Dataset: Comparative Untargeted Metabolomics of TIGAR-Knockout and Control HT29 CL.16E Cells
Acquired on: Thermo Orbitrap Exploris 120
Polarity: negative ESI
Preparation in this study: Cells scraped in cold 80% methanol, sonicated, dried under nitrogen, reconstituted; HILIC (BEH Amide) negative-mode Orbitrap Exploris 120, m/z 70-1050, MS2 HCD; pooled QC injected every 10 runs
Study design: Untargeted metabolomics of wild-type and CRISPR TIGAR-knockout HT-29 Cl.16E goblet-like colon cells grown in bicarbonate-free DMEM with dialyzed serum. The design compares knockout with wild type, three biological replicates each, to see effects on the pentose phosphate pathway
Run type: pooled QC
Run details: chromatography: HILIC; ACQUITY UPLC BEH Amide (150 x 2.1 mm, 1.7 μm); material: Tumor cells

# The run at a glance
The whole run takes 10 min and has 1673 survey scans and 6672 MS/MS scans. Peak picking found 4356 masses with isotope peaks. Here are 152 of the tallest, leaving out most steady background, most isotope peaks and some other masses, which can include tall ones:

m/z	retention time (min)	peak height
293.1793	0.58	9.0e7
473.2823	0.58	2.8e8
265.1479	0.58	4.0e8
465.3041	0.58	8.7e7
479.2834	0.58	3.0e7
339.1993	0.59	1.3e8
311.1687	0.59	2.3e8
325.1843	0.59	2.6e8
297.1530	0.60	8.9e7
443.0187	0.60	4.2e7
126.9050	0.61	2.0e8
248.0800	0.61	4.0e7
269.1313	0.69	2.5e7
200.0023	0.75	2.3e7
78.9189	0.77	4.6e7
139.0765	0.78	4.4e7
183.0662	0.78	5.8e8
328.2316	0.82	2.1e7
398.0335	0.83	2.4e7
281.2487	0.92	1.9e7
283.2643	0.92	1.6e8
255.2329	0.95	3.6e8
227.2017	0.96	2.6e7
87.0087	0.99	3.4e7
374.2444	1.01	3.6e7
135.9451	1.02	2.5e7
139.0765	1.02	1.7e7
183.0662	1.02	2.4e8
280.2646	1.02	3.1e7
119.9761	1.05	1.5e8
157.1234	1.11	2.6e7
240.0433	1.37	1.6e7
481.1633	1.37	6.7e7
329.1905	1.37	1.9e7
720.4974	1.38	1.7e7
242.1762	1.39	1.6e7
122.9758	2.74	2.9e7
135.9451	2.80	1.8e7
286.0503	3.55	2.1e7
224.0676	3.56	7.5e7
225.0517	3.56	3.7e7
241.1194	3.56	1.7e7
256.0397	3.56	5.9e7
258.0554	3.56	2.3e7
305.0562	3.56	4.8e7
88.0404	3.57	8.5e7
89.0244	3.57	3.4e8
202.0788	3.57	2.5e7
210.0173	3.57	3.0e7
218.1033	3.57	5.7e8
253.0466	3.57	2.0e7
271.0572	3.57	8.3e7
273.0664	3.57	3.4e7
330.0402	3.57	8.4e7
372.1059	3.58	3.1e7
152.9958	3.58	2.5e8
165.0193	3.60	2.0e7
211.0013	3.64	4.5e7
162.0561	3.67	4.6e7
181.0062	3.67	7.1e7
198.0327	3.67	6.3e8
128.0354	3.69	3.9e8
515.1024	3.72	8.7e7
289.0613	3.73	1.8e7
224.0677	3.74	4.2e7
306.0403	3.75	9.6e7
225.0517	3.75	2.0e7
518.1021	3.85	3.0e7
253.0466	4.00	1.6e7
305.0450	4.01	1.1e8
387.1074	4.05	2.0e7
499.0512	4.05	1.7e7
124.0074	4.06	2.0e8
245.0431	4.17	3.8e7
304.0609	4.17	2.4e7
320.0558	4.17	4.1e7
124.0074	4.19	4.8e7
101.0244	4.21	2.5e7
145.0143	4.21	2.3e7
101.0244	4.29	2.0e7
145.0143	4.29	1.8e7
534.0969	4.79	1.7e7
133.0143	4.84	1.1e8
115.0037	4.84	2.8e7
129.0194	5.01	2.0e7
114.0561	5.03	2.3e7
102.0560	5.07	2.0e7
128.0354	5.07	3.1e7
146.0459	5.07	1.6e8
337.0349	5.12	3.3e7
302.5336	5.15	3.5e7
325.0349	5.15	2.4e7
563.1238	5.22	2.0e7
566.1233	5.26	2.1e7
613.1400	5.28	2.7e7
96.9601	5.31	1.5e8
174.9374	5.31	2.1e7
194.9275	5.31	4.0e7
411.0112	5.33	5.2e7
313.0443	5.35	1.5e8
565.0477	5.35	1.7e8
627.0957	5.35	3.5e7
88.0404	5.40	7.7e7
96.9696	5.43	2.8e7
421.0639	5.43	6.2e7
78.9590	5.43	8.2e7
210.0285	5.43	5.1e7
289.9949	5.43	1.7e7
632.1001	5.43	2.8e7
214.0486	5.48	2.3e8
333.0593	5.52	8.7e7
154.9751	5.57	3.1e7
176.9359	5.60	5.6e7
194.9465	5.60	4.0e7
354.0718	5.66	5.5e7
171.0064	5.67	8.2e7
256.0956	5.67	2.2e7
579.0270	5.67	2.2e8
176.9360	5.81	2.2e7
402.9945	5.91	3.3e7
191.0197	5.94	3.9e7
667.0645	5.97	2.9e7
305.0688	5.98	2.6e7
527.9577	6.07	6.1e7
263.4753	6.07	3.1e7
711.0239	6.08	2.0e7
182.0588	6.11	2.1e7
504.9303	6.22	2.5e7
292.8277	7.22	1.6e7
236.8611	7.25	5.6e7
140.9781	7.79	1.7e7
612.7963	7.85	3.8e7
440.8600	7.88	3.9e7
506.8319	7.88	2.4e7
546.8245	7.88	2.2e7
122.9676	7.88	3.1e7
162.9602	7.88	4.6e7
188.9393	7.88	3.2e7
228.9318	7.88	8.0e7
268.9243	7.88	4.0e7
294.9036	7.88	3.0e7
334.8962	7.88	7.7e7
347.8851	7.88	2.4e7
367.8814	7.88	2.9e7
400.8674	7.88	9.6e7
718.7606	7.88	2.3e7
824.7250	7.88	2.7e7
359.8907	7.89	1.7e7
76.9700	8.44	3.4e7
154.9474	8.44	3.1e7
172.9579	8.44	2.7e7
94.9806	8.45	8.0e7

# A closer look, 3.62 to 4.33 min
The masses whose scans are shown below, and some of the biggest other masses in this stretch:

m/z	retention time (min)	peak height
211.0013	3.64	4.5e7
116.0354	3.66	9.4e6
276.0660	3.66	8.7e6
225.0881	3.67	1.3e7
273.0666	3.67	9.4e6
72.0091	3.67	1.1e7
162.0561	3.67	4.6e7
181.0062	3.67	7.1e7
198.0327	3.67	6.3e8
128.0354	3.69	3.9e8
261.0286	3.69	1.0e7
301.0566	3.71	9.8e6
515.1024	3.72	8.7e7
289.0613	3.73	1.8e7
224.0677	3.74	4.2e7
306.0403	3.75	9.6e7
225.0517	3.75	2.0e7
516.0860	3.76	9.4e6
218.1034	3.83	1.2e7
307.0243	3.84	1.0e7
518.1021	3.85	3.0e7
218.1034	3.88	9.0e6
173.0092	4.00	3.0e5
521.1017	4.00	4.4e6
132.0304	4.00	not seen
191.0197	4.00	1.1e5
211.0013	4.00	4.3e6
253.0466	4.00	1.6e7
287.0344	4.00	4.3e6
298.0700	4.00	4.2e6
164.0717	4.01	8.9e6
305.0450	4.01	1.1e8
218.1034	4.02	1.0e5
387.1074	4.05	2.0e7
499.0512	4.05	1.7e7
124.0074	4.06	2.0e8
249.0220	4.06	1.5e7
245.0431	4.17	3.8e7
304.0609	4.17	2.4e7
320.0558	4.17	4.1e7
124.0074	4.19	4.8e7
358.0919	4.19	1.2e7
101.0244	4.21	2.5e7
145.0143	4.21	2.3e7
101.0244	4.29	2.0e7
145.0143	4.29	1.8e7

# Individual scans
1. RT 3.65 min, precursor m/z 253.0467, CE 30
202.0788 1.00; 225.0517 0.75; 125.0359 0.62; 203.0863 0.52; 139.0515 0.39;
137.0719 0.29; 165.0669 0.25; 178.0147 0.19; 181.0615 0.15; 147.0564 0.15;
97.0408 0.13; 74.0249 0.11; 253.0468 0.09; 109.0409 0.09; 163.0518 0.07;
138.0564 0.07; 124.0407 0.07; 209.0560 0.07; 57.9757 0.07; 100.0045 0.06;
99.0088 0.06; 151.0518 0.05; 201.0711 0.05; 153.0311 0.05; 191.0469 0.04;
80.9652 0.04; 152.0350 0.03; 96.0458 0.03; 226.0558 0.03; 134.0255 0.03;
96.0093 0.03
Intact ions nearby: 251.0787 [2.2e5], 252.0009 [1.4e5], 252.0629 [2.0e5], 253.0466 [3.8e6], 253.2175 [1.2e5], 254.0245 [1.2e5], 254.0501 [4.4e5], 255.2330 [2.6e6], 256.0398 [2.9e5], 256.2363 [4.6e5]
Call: Likely formula C10H10N2O6 ([M-H]-, ion C10H9N2O6-). (p = 0.98).
Annotated peaks: 253.0468 = precursor; 225.0517 = C9H9N2O5-; 209.0560 = C9H9N2O4-; 191.0469 = C9H7N2O3-; 181.0615 = C8H9N2O3-; 165.0669 = C8H9N2O2-; 163.0518 = C8H7N2O2-; 153.0311 = C6H5N2O3-; 151.0518 = C7H7N2O2-; 147.0564 = C8H7N2O-; 139.0515 = C6H7N2O2-; 138.0564 = C7H8NO2-; 137.0719 = C7H9N2O-; 125.0359 = C5H5N2O2-; 124.0407 = C6H6NO2-; 109.0409 = C5H5N2O-; 100.0045 = C3H2NO3-; 99.0088 = C4H3O3-; 97.0408 = C4H5N2O-; 74.0249 = C2H4NO2-

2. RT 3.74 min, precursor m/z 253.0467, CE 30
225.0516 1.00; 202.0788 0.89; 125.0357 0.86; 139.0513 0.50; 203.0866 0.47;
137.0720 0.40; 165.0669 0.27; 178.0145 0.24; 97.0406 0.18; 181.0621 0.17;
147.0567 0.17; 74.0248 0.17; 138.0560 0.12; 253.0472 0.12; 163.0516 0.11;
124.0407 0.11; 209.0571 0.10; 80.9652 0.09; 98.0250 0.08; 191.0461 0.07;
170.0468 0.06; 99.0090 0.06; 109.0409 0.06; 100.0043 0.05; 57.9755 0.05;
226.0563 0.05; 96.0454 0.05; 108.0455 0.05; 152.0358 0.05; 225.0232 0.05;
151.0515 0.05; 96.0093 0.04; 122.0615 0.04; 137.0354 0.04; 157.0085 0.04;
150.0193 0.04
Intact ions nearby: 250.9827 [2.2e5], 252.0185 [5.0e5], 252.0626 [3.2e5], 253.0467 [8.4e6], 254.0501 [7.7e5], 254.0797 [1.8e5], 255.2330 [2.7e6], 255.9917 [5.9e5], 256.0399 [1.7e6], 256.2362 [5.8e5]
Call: Likely formula C10H10N2O6 ([M-H]-, ion C10H9N2O6-). (p = 0.98). Class: Carboxylic acids and derivatives.
Annotated peaks: 253.0472 = precursor; 225.0516 = C9H9N2O5-; 209.0571 = C9H9N2O4-; 191.0461 = C9H7N2O3-; 181.0621 = C8H9N2O3-; 170.0468 = C7H8NO4-; 165.0669 = C8H9N2O2-; 163.0516 = C8H7N2O2-; 152.0358 = C7H6NO3-; 151.0515 = C7H7N2O2-; 147.0567 = C8H7N2O-; 139.0513 = C6H7N2O2-; 138.0560 = C7H8NO2-; 137.0720 = C7H9N2O-; 125.0357 = C5H5N2O2-; 124.0407 = C6H6NO2-; 109.0409 = C5H5N2O-; 108.0455 = C6H6NO-; 100.0043 = C3H2NO3-; 99.0090 = C4H3O3-; 98.0250 = C4H4NO2-; 97.0406 = C4H5N2O-; 96.0454 = C5H6NO-; 96.0093 = C4H2NO2-; 74.0248 = C2H4NO2-

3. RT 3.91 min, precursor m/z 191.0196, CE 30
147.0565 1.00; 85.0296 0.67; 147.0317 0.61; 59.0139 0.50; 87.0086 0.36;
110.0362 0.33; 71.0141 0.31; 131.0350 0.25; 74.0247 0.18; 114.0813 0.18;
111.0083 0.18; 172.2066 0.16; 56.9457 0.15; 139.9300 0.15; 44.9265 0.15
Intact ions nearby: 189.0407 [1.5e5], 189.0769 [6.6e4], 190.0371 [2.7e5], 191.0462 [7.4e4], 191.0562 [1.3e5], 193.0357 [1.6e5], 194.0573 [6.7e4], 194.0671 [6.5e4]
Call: Composition C6H7O7-; not identified further.

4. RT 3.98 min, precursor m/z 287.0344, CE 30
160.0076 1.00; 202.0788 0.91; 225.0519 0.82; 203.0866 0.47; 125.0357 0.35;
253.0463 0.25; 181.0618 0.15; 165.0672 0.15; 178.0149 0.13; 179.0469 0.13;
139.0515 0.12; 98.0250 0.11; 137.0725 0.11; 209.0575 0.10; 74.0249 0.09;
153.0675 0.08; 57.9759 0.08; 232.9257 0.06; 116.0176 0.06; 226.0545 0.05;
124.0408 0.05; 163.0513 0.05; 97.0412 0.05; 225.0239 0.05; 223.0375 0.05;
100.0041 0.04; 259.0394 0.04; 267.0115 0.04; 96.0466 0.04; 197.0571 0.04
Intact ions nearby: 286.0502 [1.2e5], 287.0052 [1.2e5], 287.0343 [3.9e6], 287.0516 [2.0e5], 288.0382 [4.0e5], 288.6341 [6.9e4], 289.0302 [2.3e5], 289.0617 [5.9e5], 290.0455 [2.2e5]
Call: Likely formula C10H12N2O6S ([M-H]-, ion C10H11N2O6S-). (p = 0.81).
Annotated peaks: 259.0394 = C9H11N2O5S-; 253.0463 = C10H9N2O6-; 225.0519 = C9H9N2O5-; 209.0575 = C9H9N2O4-; 181.0618 = C8H9N2O3-; 179.0469 = C8H7N2O3-; 165.0672 = C8H9N2O2-; 163.0513 = C8H7N2O2-; 160.0076 = C5H6NO3S-; 153.0675 = C7H9N2O2-; 139.0515 = C6H7N2O2-; 137.0725 = C7H9N2O-; 125.0357 = C5H5N2O2-; 124.0408 = C6H6NO2-; 116.0176 = C4H6NOS-; 100.0041 = C3H2NO3-; 98.0250 = C4H4NO2-; 97.0412 = C4H5N2O-; 74.0249 = C2H4NO2-; 57.9759 = CNS-

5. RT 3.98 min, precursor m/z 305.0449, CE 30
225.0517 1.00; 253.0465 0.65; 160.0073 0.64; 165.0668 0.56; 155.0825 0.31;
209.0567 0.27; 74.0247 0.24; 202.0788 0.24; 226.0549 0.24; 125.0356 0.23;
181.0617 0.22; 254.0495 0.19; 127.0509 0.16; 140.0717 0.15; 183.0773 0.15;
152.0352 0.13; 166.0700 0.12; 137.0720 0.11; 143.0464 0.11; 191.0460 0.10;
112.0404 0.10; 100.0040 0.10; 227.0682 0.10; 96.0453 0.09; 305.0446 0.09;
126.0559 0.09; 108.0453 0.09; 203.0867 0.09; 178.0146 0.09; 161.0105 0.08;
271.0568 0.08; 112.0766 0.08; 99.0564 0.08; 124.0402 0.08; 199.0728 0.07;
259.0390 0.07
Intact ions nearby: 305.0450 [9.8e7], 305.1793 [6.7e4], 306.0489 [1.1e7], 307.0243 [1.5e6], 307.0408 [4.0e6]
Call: Ion formula probably C10H13N2O7S-. (p = 0.81).
Annotated peaks: 305.0446 = precursor; 271.0568 = C10H11N2O7-; 259.0390 = C9H11N2O5S-; 253.0465 = C10H9N2O6-; 227.0682 = C9H11N2O5-; 225.0517 = C9H9N2O5-; 209.0567 = C9H9N2O4-; 199.0728 = C8H11N2O4-; 191.0460 = C9H7N2O3-; 183.0773 = C8H11N2O3-; 181.0617 = C8H9N2O3-; 165.0668 = C8H9N2O2-; 160.0073 = C5H6NO3S-; 155.0825 = C7H11N2O2-; 152.0352 = C7H6NO3-; 143.0464 = C5H7N2O3-; 140.0717 = C7H10NO2-; 137.0720 = C7H9N2O-; 127.0509 = C5H7N2O2-; 126.0559 = C6H8NO2-; 125.0356 = C5H5N2O2-; 124.0402 = C6H6NO2-; 112.0766 = C6H10NO-; 112.0404 = C5H6NO2-; 108.0453 = C6H6NO-; 100.0040 = C3H2NO3-; 99.0564 = C4H7N2O-; 96.0453 = C5H6NO-; 74.0247 = C2H4NO2-

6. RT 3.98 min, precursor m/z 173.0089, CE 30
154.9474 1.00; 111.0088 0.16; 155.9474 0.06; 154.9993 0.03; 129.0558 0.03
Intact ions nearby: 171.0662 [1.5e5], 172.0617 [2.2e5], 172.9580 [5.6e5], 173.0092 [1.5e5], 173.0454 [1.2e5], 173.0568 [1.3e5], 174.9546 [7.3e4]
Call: Composition C6H5O6-; not identified further. A better scan would help confirm this. Much of the strong signal is not assigned to this ion. The spectrum may be mixed.

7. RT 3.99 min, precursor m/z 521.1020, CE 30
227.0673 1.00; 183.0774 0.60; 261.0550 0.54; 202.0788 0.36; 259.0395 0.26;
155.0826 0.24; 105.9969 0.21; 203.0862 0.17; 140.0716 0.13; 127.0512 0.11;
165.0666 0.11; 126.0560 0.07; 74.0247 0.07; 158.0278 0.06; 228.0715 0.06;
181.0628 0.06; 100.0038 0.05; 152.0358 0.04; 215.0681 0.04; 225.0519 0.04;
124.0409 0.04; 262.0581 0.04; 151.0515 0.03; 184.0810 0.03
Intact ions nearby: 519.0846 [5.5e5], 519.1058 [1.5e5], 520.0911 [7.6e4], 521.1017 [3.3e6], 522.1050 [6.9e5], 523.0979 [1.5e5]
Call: Fragments with one fitting formula: 165.0666 C8H9N2O2-, 155.0826 C7H11N2O2-, 140.0716 C7H10NO2-, 127.0512 C5H7N2O2-, 126.0560 C6H8NO2-, 100.0038 C3H2NO3-, 74.0247 C2H4NO2-. Formula candidates: C18H25N4O10S2-, score 0.11. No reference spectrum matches.

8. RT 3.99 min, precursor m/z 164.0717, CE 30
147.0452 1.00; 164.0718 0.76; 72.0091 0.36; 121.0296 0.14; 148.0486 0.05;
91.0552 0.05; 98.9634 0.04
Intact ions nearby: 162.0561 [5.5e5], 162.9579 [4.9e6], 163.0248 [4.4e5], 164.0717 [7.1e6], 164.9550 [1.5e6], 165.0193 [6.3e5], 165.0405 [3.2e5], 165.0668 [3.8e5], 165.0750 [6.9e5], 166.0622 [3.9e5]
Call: Phenylalanine, C9H11NO2, [M-H]-, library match (level 2). SMILES NC(Cc1ccccc1)C(=O)O.
Annotated peaks: 164.0718 = precursor; 147.0452 = C9H7O2-; 121.0296 = C7H5O2-; 91.0552 = C7H7- (piece *Cc1ccccc1); 72.0091 = C2H2NO2-

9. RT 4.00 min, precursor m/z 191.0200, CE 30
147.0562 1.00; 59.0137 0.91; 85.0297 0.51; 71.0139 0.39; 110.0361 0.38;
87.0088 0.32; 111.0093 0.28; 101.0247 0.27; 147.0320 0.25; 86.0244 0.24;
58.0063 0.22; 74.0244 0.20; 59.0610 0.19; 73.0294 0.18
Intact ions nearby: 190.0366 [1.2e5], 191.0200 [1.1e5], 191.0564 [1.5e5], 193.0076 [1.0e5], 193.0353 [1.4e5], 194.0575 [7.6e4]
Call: Composition C6H7O7-; not identified further. (p = 1.00) The spectrum may be mixed.
Annotated peaks: 111.0093 = C5H3O3-; 101.0247 = C4H5O3-; 87.0088 = C3H3O3-; 85.0297 = C4H5O2-; 73.0294 = C3H5O2-; 71.0139 = C3H3O2-; 59.0137 = C2H3O2-

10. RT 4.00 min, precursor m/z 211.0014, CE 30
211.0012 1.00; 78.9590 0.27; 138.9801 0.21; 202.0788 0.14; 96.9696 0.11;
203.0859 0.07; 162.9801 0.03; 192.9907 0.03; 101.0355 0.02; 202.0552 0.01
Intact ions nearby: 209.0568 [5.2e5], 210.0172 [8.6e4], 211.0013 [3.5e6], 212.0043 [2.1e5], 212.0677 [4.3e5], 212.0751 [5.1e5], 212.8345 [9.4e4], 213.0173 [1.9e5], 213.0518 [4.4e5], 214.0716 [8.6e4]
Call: Likely formula C5H9O7P ([M-H]-, ion C5H8O7P-). (p = 0.81).
Annotated peaks: 211.0012 = precursor; 192.9907 = C5H6O6P-; 162.9801 = C4H4O5P-; 138.9801 = C2H4O5P-; 96.9696 = H2O4P-; 78.9590 = O3P-
Ranked candidates for C5H9O7P [M-H]-: O=P1(O)OC2OCC(O)C(O)C2O1 0.26; O=P1(O)OC2OC(CO)C(O)C2O1 0.17; O=P1(O)OCC2OC(O1)C(O)C2O 0.07; not listed 0.50

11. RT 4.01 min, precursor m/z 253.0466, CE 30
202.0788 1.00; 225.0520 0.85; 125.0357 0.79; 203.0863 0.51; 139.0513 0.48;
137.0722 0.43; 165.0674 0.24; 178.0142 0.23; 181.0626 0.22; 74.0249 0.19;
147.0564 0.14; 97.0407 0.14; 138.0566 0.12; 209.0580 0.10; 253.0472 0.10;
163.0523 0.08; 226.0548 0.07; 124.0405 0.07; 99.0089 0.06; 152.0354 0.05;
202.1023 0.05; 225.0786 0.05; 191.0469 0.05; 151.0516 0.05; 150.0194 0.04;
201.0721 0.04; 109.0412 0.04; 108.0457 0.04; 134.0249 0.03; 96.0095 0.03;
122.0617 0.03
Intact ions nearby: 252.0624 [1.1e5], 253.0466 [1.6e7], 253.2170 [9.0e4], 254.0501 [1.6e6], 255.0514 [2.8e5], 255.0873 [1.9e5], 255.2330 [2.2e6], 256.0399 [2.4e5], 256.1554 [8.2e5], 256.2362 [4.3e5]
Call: Appears at about the same time as scan 5, whose fragments include this mass, so it may be a piece formed before the scan. Without that clue: Likely formula C10H10N2O6 ([M-H]-, ion C10H9N2O6-). (p = 0.98).
Annotated peaks: 253.0472 = precursor; 225.0520 = C9H9N2O5-; 191.0469 = C9H7N2O3-; 181.0626 = C8H9N2O3-; 165.0674 = C8H9N2O2-; 163.0523 = C8H7N2O2-; 152.0354 = C7H6NO3-; 151.0516 = C7H7N2O2-; 150.0194 = C7H4NO3-; 147.0564 = C8H7N2O-; 139.0513 = C6H7N2O2-; 138.0566 = C7H8NO2-; 137.0722 = C7H9N2O-; 125.0357 = C5H5N2O2-; 124.0405 = C6H6NO2-; 109.0412 = C5H5N2O-; 99.0089 = C4H3O3-; 97.0407 = C4H5N2O-; 74.0249 = C2H4NO2-

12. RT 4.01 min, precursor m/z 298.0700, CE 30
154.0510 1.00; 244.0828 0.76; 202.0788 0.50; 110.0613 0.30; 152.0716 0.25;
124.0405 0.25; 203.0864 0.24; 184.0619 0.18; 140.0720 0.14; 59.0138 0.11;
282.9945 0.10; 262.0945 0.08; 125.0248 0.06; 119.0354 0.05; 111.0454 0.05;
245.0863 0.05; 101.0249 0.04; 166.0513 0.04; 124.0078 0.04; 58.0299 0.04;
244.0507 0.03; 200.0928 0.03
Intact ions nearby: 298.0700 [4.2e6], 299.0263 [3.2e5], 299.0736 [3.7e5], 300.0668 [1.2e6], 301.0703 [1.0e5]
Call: Ion formula probably C10H17ClNO7-. (p = 0.53).
Annotated peaks: 244.0828 = C10H14NO6-; 184.0619 = C8H10NO4-; 166.0513 = C8H8NO3-; 154.0510 = C7H8NO3-; 152.0716 = C8H10NO2-; 140.0720 = C7H10NO2-; 125.0248 = C6H5O3-; 124.0405 = C6H6NO2-; 119.0354 = C4H7O4-; 111.0454 = C6H7O2-; 110.0613 = C6H8NO-; 101.0249 = C4H5O3-; 59.0138 = C2H3O2-

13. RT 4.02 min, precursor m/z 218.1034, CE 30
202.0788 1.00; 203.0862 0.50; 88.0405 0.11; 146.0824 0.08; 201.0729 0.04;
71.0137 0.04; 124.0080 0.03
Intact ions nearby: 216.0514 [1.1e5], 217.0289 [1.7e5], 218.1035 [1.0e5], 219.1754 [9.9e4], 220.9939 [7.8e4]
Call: Composition C9H16NO5-; not identified further. Much of the strong signal is not assigned to this ion.

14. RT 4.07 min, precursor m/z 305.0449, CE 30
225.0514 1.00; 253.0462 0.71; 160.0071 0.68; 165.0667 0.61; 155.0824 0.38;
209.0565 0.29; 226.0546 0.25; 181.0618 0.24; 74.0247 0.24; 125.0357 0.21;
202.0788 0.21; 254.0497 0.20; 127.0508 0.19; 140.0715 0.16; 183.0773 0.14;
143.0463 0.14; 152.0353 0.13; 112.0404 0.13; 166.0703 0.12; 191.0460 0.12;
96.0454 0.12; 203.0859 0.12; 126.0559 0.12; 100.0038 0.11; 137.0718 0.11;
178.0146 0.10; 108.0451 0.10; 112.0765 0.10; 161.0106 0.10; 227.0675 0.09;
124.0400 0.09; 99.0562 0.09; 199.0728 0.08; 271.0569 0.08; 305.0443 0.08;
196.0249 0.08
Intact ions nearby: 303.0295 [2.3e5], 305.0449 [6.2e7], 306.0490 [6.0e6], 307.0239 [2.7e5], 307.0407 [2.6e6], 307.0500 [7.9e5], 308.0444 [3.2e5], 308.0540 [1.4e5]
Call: Ion formula probably C10H13N2O7S-. (p = 0.81).
Annotated peaks: 305.0443 = precursor; 271.0569 = C10H11N2O7-; 253.0462 = C10H9N2O6-; 227.0675 = C9H11N2O5-; 225.0514 = C9H9N2O5-; 209.0565 = C9H9N2O4-; 199.0728 = C8H11N2O4-; 196.0249 = C8H6NO5-; 191.0460 = C9H7N2O3-; 183.0773 = C8H11N2O3-; 181.0618 = C8H9N2O3-; 165.0667 = C8H9N2O2-; 160.0071 = C5H6NO3S-; 155.0824 = C7H11N2O2-; 152.0353 = C7H6NO3-; 143.0463 = C5H7N2O3-; 140.0715 = C7H10NO2-; 137.0718 = C7H9N2O-; 127.0508 = C5H7N2O2-; 126.0559 = C6H8NO2-; 125.0357 = C5H5N2O2-; 124.0400 = C6H6NO2-; 112.0765 = C6H10NO-; 112.0404 = C5H6NO2-; 108.0451 = C6H6NO-; 100.0038 = C3H2NO3-; 99.0562 = C4H7N2O-; 96.0454 = C5H6NO-; 74.0247 = C2H4NO2-

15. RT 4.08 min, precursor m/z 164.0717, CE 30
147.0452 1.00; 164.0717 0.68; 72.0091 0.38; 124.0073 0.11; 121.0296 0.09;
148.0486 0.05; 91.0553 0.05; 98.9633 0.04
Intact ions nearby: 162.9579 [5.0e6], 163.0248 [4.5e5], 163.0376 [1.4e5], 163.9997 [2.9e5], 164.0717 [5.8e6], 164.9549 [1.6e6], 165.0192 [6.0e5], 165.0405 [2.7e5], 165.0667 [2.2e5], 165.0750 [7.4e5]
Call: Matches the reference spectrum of Phenylalanine. Formula C9H11NO2, ion [M-H]-, structure NC(Cc1ccccc1)C(=O)O.
Annotated peaks: 164.0717 = precursor; 147.0452 = C9H7O2-; 121.0296 = C7H5O2-; 91.0553 = C7H7- (piece *Cc1ccccc1); 72.0091 = C2H2NO2-

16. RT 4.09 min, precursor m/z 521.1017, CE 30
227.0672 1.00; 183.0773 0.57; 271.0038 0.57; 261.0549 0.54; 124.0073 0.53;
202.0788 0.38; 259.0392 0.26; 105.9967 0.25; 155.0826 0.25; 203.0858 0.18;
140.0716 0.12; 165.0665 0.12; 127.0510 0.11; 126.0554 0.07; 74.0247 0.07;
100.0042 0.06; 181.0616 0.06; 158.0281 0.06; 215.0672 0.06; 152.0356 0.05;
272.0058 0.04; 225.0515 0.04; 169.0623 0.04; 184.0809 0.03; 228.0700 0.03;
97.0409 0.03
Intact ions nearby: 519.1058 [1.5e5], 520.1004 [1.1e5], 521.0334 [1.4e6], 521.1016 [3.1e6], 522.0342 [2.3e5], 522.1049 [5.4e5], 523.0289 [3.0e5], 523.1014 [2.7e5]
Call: Fragments with one fitting formula: 165.0665 C8H9N2O2-, 155.0826 C7H11N2O2-, 140.0716 C7H10NO2-, 127.0510 C5H7N2O2-, 100.0042 C3H2NO3-, 74.0247 C2H4NO2-. Formula candidates: C18H25N4O10S2-, score 0.15. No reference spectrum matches.

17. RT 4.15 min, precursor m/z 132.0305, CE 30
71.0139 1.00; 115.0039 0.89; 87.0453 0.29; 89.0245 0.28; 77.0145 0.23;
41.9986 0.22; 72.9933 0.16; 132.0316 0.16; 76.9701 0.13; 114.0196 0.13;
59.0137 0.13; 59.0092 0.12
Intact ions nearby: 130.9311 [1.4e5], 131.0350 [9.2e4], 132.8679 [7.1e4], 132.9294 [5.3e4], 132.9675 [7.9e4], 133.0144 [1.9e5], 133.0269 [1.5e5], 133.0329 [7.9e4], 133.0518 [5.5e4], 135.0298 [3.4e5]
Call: Composition C4H6NO4-; not identified further. (p = 1.00).
Annotated peaks: 132.0316 = precursor; 115.0039 = C4H3O4-; 114.0196 = C4H4NO3-; 89.0245 = C3H5O3-; 72.9933 = C2HO3-; 71.0139 = C3H3O2-; 59.0137 = C2H3O2-; 41.9986 = CNO-

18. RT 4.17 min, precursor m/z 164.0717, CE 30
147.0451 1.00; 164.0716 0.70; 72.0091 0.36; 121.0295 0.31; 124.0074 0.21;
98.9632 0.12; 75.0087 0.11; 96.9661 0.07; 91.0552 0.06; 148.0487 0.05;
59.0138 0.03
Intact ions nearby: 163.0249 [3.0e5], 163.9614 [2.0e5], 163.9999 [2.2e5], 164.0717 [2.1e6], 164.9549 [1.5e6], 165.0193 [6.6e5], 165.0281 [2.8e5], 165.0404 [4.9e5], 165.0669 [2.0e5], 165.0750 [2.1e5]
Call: C9H11NO2, seen as [M-H]-; assigned to Phenylalanine, NC(Cc1ccccc1)C(=O)O. (p = 0.94).
Annotated peaks: 164.0716 = precursor; 147.0451 = C9H7O2-; 121.0295 = C7H5O2-; 91.0552 = C7H7- (piece *Cc1ccccc1); 72.0091 = C2H2NO2-
Ranked candidates for C9H11NO2 [M-H]-: Phenylalanine, NC(Cc1ccccc1)C(=O)O 0.94; not listed 0.06

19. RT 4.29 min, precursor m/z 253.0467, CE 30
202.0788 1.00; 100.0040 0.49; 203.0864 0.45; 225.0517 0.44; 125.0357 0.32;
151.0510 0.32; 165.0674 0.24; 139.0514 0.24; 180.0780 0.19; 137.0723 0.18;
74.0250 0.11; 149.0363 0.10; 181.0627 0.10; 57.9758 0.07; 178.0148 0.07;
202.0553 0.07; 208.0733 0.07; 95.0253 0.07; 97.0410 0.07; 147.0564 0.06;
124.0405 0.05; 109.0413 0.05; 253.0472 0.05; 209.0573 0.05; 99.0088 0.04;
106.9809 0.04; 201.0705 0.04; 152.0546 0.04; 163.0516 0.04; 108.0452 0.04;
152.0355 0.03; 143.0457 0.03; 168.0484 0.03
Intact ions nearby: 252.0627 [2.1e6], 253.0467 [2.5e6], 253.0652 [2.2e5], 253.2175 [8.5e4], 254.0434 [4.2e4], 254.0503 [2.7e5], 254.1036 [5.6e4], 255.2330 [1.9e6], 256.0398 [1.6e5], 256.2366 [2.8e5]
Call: This mass peaks at the same time as that of scan 5, whose fragments include this mass, so it may be a piece formed before the scan. Without that clue: Likely formula C10H10N2O6 ([M-H]-, ion C10H9N2O6-). A better scan would help confirm this. (p = 0.92).
Annotated peaks: 253.0472 = precursor; 225.0517 = C9H9N2O5-; 209.0573 = C9H9N2O4-; 181.0627 = C8H9N2O3-; 165.0674 = C8H9N2O2-; 151.0510 = C7H7N2O2-; 149.0363 = C7H5N2O2-; 147.0564 = C8H7N2O-; 139.0514 = C6H7N2O2-; 137.0723 = C7H9N2O-; 125.0357 = C5H5N2O2-; 124.0405 = C6H6NO2-; 109.0413 = C5H5N2O-; 100.0040 = C3H2NO3-; 99.0088 = C4H3O3-; 97.0410 = C4H5N2O-; 95.0253 = C4H3N2O-; 74.0250 = C2H4NO2-

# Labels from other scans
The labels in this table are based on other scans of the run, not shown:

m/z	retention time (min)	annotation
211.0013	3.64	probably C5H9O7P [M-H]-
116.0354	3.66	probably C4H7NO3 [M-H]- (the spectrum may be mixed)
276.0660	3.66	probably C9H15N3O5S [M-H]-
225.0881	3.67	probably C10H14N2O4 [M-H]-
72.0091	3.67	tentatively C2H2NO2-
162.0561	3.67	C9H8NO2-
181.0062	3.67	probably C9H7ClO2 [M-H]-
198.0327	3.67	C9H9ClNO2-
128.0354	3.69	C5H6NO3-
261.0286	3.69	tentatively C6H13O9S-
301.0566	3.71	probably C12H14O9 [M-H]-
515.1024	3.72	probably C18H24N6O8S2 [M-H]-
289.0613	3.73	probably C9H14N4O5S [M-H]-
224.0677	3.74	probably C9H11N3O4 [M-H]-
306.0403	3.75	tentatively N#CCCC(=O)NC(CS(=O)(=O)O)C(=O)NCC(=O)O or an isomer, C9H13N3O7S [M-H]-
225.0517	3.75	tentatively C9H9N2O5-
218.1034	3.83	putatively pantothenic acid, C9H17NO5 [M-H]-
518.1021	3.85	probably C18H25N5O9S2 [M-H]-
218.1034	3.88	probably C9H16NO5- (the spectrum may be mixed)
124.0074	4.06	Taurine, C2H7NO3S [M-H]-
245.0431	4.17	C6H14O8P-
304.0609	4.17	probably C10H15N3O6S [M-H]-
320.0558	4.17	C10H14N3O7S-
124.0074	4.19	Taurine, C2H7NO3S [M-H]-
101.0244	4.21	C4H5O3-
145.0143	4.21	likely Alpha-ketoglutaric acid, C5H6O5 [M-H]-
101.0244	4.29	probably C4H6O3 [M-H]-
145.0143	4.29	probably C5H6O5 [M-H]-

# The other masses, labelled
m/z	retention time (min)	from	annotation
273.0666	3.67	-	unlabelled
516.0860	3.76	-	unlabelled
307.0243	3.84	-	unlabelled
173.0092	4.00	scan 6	probably C6H5O6- (the spectrum may be mixed)
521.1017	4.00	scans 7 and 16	unlabelled
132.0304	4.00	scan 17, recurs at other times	C4H6NO4- (not in the survey scan, so doubtful) (perhaps background, or a peak's tail)
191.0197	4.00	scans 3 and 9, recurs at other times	probably C6H7O7- (perhaps background, or a peak's tail)
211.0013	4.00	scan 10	probably C5H9O7P [M-H]-
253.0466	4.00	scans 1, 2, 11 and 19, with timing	C10H9N2O6-, probably an in-source fragment of the molecule that gives 305.0450 (tentatively C10H13N2O7S-)
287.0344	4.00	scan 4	probably C10H12N2O6S [M-H]-
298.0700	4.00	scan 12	tentatively C10H17ClNO7-
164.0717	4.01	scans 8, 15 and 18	putatively Phenylalanine, C9H11NO2 [M-H]-
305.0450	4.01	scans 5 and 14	tentatively C10H13N2O7S-
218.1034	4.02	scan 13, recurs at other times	probably C9H16NO5- (the spectrum may be mixed) (perhaps background, or a peak's tail)
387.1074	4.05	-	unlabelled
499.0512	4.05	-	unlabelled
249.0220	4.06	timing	probably [2M-H]- of the molecule that gives 124.0074 (Taurine)
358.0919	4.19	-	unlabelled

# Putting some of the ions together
- At 4.06 min, 2 masses probably come from one molecule, Taurine (C2H7NO3S): 124.0074 [M-H]- and 249.0220 [2M-H]-.